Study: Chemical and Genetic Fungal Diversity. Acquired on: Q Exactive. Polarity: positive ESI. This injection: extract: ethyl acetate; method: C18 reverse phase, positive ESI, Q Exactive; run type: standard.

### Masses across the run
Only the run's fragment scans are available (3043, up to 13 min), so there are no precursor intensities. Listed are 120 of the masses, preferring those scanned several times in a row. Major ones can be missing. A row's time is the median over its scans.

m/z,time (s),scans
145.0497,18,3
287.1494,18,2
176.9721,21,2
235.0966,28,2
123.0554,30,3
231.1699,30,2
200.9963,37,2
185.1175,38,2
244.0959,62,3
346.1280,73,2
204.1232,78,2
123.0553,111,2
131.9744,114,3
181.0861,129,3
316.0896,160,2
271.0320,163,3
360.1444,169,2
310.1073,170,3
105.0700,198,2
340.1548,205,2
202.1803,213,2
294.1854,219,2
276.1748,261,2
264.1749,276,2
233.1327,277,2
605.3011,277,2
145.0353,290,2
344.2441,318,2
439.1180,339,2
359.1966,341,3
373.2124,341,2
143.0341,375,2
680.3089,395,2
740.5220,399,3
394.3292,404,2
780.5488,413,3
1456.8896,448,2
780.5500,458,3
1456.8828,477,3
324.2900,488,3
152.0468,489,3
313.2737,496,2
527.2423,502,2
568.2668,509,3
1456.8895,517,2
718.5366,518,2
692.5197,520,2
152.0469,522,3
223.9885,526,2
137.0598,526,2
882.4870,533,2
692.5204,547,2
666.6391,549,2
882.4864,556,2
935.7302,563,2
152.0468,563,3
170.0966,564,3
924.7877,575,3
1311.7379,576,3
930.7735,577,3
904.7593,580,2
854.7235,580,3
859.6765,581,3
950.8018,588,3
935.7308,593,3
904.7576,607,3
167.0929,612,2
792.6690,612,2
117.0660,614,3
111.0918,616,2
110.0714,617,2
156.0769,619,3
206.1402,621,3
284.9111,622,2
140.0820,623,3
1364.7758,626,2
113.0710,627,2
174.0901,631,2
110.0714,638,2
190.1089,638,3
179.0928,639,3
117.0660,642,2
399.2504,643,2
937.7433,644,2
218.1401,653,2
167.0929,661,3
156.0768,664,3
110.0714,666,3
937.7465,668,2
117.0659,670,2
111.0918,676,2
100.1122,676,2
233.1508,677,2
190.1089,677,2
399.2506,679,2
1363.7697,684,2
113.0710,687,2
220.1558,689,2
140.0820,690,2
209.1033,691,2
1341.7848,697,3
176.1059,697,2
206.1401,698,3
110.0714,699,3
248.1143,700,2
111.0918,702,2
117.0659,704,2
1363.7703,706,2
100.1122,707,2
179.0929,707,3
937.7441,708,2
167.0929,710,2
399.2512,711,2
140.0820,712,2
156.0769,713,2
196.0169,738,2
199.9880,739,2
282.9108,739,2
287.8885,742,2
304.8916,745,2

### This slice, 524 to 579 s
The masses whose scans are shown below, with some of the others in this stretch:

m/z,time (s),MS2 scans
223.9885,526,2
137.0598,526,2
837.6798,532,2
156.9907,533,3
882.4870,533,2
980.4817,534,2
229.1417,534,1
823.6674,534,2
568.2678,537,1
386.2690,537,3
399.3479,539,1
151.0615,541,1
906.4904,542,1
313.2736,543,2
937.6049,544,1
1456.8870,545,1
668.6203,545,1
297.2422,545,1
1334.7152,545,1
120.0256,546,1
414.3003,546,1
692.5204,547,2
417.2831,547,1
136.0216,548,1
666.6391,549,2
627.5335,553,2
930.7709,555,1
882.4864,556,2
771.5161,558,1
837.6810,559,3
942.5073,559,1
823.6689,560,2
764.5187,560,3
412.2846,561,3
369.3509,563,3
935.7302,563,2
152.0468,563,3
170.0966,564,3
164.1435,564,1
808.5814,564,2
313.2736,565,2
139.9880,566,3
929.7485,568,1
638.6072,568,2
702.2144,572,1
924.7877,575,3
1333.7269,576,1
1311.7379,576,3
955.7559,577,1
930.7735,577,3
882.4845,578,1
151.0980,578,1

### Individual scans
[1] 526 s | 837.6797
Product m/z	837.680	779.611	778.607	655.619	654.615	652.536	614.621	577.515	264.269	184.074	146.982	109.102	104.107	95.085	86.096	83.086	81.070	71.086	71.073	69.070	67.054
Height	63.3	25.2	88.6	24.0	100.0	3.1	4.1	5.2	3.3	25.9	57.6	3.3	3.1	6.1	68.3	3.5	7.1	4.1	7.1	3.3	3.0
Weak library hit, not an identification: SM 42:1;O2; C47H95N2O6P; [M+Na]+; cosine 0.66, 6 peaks. No formula scored well. Mass differences fit C3H9N to 778.607. By mass alone: 95.085 C7H11+, 86.096 C5H12N+, 81.070 C6H9+.

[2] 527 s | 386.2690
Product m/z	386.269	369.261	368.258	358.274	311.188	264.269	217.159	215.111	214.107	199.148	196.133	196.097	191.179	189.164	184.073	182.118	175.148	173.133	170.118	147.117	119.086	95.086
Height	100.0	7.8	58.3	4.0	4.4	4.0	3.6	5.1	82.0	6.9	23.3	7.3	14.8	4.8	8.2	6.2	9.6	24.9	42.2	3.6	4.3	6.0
Ion C24H36NO3+, likely [M+H]+ of C24H35NO3; structure open. Estimated probability 0.92.
Peak formulas, by exact mass:
- 95.086: C7H11+
- 119.086: C9H11+
- 147.117: C11H15+
- 170.118: C9H16NO2+
- 173.133: C13H17+
- 175.148: C13H19+
- 182.118: C10H16NO2+
- 189.164: C14H21+
- 191.179: C14H23+
- 196.097: C10H14NO3+
- 196.133: C11H18NO2+
- 199.148: C15H19+
- 217.159: C15H21O+
- 358.274: C23H36NO2+
- 368.258: C24H34NO2+
- 386.269: precursor

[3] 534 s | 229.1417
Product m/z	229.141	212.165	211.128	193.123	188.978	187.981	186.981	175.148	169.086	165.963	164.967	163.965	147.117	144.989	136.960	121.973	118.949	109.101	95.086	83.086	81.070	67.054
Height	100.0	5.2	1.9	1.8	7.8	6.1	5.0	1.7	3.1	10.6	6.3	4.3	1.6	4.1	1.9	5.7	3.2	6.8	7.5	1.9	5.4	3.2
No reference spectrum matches. No formula scored well. By mass alone: 169.086 C9H13O3+, 109.101 C8H13+, 95.086 C7H11+, 83.086 C6H11+, 81.070 C6H9+, 67.054 C5H7+.

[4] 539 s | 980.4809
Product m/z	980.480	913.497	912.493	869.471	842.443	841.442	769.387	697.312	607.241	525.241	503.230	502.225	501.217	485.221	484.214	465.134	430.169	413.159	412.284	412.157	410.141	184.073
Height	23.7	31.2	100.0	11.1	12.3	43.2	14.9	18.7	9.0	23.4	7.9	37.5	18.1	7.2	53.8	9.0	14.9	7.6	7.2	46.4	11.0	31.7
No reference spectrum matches. No formula scored well.

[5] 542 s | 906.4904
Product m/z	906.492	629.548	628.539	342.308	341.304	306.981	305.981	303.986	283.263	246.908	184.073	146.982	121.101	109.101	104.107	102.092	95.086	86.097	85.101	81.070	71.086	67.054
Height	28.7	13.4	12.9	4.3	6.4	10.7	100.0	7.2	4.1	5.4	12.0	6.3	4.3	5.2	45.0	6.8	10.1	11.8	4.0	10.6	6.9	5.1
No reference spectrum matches. No formula scored well. By mass alone: 109.101 C8H13+, 104.107 C5H14NO+, 102.092 C5H12NO+, 95.086 C7H11+, 86.097 C5H12N+, 81.070 C6H9+, 71.086 C5H11+, 67.054 C5H7+. Often a marker: 104.107 (choline); isomers are possible.

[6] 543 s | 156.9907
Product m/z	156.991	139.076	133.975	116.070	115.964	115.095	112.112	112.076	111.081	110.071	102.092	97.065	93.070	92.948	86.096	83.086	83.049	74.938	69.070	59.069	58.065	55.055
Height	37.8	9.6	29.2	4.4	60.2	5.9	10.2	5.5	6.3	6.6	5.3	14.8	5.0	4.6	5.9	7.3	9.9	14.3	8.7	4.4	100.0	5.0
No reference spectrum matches. No formula scored well.

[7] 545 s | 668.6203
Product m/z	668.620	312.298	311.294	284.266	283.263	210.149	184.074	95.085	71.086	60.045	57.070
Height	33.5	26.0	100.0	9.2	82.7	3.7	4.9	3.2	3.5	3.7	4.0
Ion formula probably C41H82NO5+.
Peak formulas, by exact mass:
- 57.070: C4H9+
- 283.263: C18H35O2+
- 311.294: C20H39O2+
- 668.620: precursor

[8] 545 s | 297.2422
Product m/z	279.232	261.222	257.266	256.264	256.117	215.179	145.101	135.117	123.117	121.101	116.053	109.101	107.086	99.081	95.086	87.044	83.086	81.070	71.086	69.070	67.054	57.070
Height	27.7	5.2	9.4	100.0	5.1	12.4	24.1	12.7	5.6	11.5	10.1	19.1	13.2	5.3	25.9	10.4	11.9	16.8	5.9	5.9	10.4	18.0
Composition C18H33O3+; not identified further. Estimated probability 1.00.
Peak formulas, by exact mass:
- 57.070: C4H9+
- 67.054: C5H7+
- 69.070: C5H9+
- 71.086: C5H11+
- 81.070: C6H9+
- 83.086: C6H11+
- 87.044: C4H7O2+
- 95.086: C7H11+
- 99.081: C6H11O+
- 107.086: C8H11+
- 109.101: C8H13+
- 121.101: C9H13+
- 123.117: C9H15+
- 135.117: C10H15+
- 145.101: C11H13+
- 215.179: C16H23+
- 261.222: C18H29O+
- 279.232: C18H31O2+

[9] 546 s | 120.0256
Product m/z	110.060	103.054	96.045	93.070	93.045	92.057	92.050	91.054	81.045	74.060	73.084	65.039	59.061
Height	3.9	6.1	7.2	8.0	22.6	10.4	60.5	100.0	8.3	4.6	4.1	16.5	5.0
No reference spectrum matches. No formula scored well.

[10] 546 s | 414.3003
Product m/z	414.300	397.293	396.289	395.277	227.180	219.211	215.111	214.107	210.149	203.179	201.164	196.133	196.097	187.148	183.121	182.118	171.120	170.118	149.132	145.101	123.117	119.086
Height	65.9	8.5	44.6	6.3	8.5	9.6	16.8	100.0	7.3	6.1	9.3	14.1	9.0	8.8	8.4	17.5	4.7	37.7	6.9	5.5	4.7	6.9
Ion C26H40NO3+, likely [M+H]+ of C26H39NO3; structure open.

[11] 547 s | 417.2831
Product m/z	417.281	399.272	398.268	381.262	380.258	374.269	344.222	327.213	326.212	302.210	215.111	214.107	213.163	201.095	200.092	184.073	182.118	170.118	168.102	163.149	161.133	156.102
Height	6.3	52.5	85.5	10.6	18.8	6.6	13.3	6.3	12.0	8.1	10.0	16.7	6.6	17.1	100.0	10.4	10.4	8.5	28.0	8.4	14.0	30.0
Ion C25H38NO4+, likely [M+H]+ of C25H37NO4; structure open. What was isolated is the M+1 isotope of that ion. Estimated probability 0.86.

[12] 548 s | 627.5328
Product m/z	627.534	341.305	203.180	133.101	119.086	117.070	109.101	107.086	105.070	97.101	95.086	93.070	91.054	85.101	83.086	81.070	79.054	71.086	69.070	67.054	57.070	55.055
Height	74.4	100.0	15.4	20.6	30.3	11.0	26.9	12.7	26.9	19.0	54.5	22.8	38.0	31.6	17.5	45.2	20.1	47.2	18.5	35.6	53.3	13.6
Ion formula probably C41H71O4+. Estimated probability 0.51.
Peak formulas, by exact mass:
- 55.055: C4H7+
- 57.070: C4H9+
- 67.054: C5H7+
- 69.070: C5H9+
- 71.086: C5H11+
- 79.054: C6H7+
- 81.070: C6H9+
- 83.086: C6H11+
- 85.101: C6H13+
- 91.054: C7H7+
- 93.070: C7H9+
- 95.086: C7H11+
- 97.101: C7H13+
- 105.070: C8H9+
- 107.086: C8H11+
- 109.101: C8H13+
- 117.070: C9H9+
- 119.086: C9H11+
- 133.101: C10H13+
- 203.180: C15H23+
- 341.305: C21H41O3+
- 627.534: precursor

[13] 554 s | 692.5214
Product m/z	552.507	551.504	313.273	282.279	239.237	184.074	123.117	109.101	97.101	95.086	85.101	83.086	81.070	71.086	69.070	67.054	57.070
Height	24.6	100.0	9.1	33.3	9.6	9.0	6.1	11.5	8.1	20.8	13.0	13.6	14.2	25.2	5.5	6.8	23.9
Composition C37H75NO8P+; not identified further. Estimated probability 1.00. Class: Glycerophospholipids.
Peak formulas, by exact mass:
- 57.070: C4H9+
- 67.054: C5H7+
- 69.070: C5H9+
- 71.086: C5H11+
- 81.070: C6H9+
- 83.086: C6H11+
- 85.101: C6H13+
- 95.086: C7H11+
- 97.101: C7H13+
- 109.101: C8H13+
- 123.117: C9H15+
- 184.074: C5H15NO4P+
- 239.237: C16H31O+
- 282.279: C18H36NO+
- 313.273: C19H37O3+
- 551.504: C35H67O4+

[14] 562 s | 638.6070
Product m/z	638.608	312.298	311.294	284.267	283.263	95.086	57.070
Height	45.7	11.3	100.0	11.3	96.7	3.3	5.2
Composition C40H80NO4+; not identified further. Estimated probability 0.95.
Peak formulas, by exact mass:
- 57.070: C4H9+
- 283.263: C18H35O2+
- 311.294: C20H39O2+
- 638.608: precursor

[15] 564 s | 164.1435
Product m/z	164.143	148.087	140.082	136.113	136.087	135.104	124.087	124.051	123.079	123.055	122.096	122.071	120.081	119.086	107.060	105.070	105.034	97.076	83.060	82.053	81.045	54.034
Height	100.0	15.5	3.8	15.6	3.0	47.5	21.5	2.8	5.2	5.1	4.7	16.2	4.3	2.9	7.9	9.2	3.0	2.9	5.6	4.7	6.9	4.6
Ion formula probably C11H18N+.

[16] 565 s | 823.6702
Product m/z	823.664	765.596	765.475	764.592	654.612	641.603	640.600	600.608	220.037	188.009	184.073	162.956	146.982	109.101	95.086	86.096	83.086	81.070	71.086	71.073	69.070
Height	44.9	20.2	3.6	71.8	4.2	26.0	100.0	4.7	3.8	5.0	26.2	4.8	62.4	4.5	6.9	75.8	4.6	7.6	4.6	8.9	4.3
[M+Na]+ of SM 41:1;O2, C46H93N2O6P. Estimated probability 0.97.
Peak formulas, by exact mass:
- 69.070: C5H9+
- 71.086: C5H11+
- 81.070: C6H9+
- 83.086: C6H11+
- 86.096: C5H12N+
- 95.086: C7H11+
- 109.101: C8H13+
- 146.982: C2H5NaO4P+
- 188.009: C4H8NNaO4P+
- 640.600: C41H79NNaO2+
- 764.592: C43H84NNaO6P+
- 823.664: precursor

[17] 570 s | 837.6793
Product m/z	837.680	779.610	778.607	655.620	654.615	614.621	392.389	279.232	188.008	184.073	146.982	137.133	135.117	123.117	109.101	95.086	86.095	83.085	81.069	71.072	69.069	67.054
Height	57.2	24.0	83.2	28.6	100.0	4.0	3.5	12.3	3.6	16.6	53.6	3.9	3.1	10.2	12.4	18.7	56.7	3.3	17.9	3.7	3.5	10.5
Ion formula probably C47H95N2NaO6P+. A better scan would help confirm this. Estimated probability 0.73.
Peak formulas, by exact mass:
- 67.054: C5H7+
- 81.069: C6H9+
- 95.086: C7H11+
- 109.101: C8H13+
- 123.117: C9H15+
- 146.982: C2H5NaO4P+
- 279.232: C18H31O2+
- 654.615: C42H81NNaO2+
- 778.607: C44H86NNaO6P+
- 837.680: precursor

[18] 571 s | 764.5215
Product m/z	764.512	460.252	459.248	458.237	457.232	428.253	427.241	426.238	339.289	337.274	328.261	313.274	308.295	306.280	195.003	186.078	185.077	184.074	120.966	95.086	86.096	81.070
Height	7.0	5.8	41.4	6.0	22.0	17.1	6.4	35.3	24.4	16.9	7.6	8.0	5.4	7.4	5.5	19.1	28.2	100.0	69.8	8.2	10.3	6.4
Ion formula probably C41H76NNaO8P+. Another ion of the same compound would help confirm this. Estimated probability 0.90.
Peak formulas, by exact mass:
- 81.070: C6H9+
- 86.096: C5H12N+
- 95.086: C7H11+
- 195.003: C3H9NaO6P+
- 306.280: C20H36NO+
- 308.295: C20H38NO+
- 313.274: C19H37O3+
- 328.261: C20H35NNaO+
- 337.274: C21H37O3+
- 339.289: C21H39O3+
- 426.238: C20H38NNaO5P+
- 428.253: C20H40NNaO5P+
- 457.232: C21H39NaO7P+
- 459.248: C21H41NaO7P+
- 764.512: precursor

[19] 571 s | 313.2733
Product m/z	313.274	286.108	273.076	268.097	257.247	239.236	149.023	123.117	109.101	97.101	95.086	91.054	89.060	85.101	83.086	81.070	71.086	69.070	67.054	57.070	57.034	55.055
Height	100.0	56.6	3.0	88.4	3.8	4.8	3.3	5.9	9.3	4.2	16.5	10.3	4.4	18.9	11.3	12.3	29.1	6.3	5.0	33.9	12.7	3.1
Composition C19H37O3+; not identified further. Estimated probability 1.00.
Peak formulas, by exact mass:
- 57.034: C3H5O+
- 57.070: C4H9+
- 67.054: C5H7+
- 69.070: C5H9+
- 71.086: C5H11+
- 81.070: C6H9+
- 83.086: C6H11+
- 85.101: C6H13+
- 91.054: C7H7+
- 95.086: C7H11+
- 97.101: C7H13+
- 109.101: C8H13+
- 123.117: C9H15+
- 239.236: C16H31O+
- 257.247: C16H33O2+
- 313.274: precursor

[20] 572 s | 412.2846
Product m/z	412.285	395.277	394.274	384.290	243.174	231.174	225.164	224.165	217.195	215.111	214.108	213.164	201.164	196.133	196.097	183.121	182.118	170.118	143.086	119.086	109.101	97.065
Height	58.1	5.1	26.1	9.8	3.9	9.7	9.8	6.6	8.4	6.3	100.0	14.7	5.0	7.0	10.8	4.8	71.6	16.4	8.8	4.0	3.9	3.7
Composition C26H38NO3+; not identified further. Estimated probability 0.99. Class: Prenol lipids.
Peak formulas, by exact mass:
- 119.086: C9H11+
- 143.086: C11H11+
- 170.118: C9H16NO2+
- 182.118: C10H16NO2+
- 196.097: C10H14NO3+
- 196.133: C11H18NO2+
- 201.164: C15H21+
- 213.164: C16H21+
- 217.195: C16H25+
- 224.165: C13H22NO2+
- 225.164: C17H21+
- 231.174: C16H23O+
- 384.290: C25H38NO2+
- 394.274: C26H36NO2+
- 412.285: precursor

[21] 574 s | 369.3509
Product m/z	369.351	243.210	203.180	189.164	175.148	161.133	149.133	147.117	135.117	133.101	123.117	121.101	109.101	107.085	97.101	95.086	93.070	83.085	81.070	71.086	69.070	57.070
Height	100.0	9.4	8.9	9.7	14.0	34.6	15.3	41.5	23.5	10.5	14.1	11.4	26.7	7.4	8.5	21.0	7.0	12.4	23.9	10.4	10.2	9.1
Composition C27H45+; not identified further. Estimated probability 1.00.
Peak formulas, by exact mass:
- 57.070: C4H9+
- 69.070: C5H9+
- 71.086: C5H11+
- 81.070: C6H9+
- 83.085: C6H11+
- 93.070: C7H9+
- 95.086: C7H11+
- 97.101: C7H13+
- 107.085: C8H11+
- 109.101: C8H13+
- 121.101: C9H13+
- 123.117: C9H15+
- 133.101: C10H13+
- 135.117: C10H15+
- 147.117: C11H15+
- 149.133: C11H17+
- 161.133: C12H17+
- 175.148: C13H19+
- 189.164: C14H21+
- 203.180: C15H23+
- 243.210: C18H27+
- 369.351: precursor

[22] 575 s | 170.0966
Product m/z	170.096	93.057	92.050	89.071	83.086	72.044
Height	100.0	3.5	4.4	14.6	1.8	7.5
Composition C12H12N+; not identified further.

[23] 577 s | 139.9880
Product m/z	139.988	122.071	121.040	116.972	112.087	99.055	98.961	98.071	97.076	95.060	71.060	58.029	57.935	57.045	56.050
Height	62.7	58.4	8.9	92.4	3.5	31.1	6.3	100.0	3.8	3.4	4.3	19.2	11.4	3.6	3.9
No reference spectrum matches. No formula scored well.

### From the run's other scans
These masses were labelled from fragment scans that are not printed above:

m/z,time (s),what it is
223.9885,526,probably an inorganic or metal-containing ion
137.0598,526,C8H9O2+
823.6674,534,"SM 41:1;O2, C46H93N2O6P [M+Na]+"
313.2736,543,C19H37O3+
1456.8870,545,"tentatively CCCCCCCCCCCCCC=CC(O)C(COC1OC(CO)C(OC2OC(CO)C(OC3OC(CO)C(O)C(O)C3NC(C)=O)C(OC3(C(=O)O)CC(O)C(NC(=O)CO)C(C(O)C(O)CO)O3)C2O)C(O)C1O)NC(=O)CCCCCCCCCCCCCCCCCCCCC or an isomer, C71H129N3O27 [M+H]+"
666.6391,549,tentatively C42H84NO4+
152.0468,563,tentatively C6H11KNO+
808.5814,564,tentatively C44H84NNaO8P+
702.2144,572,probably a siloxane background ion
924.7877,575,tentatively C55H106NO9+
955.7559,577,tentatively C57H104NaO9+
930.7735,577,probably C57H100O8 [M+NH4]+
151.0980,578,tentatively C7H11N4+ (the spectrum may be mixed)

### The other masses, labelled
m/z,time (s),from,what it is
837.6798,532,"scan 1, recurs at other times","not assigned (perhaps background, or a peak's tail)"
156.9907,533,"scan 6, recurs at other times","not assigned (perhaps background, or a peak's tail)"
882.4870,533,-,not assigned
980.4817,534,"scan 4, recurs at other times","not assigned (perhaps background, or a peak's tail)"
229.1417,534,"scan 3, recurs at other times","not assigned (perhaps background, or a peak's tail)"
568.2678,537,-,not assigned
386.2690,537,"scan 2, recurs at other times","probably C24H35NO3 [M+H]+ (perhaps background, or a peak's tail)"
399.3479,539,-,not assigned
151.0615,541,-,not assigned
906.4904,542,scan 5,not assigned
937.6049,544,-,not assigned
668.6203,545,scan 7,tentatively C41H82NO5+
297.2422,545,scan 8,C18H33O3+
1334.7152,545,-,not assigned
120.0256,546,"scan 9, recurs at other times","not assigned (perhaps background, or a peak's tail)"
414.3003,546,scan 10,probably C26H39NO3 [M+H]+
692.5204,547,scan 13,C37H75NO8P+
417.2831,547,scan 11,perhaps an isotope peak of C25H38NO4+
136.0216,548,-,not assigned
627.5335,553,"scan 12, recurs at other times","tentatively C41H71O4+ (perhaps background, or a peak's tail)"
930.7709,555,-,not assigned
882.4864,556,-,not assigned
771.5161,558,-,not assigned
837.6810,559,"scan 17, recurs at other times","tentatively C47H95N2NaO6P+ (perhaps background, or a peak's tail)"
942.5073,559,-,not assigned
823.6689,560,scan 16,"SM 41:1;O2, C46H93N2O6P [M+Na]+"
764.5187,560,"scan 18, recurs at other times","tentatively C41H76NNaO8P+ (perhaps background, or a peak's tail)"
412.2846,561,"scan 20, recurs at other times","C26H38NO3+ (perhaps background, or a peak's tail)"
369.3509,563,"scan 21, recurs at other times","C27H45+ (perhaps background, or a peak's tail)"
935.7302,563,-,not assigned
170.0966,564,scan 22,probably C12H12N+
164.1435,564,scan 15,tentatively C11H18N+
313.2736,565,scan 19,C19H37O3+
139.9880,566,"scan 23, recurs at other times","not assigned (perhaps background, or a peak's tail)"
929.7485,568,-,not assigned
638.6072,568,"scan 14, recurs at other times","C40H80NO4+ (perhaps background, or a peak's tail)"
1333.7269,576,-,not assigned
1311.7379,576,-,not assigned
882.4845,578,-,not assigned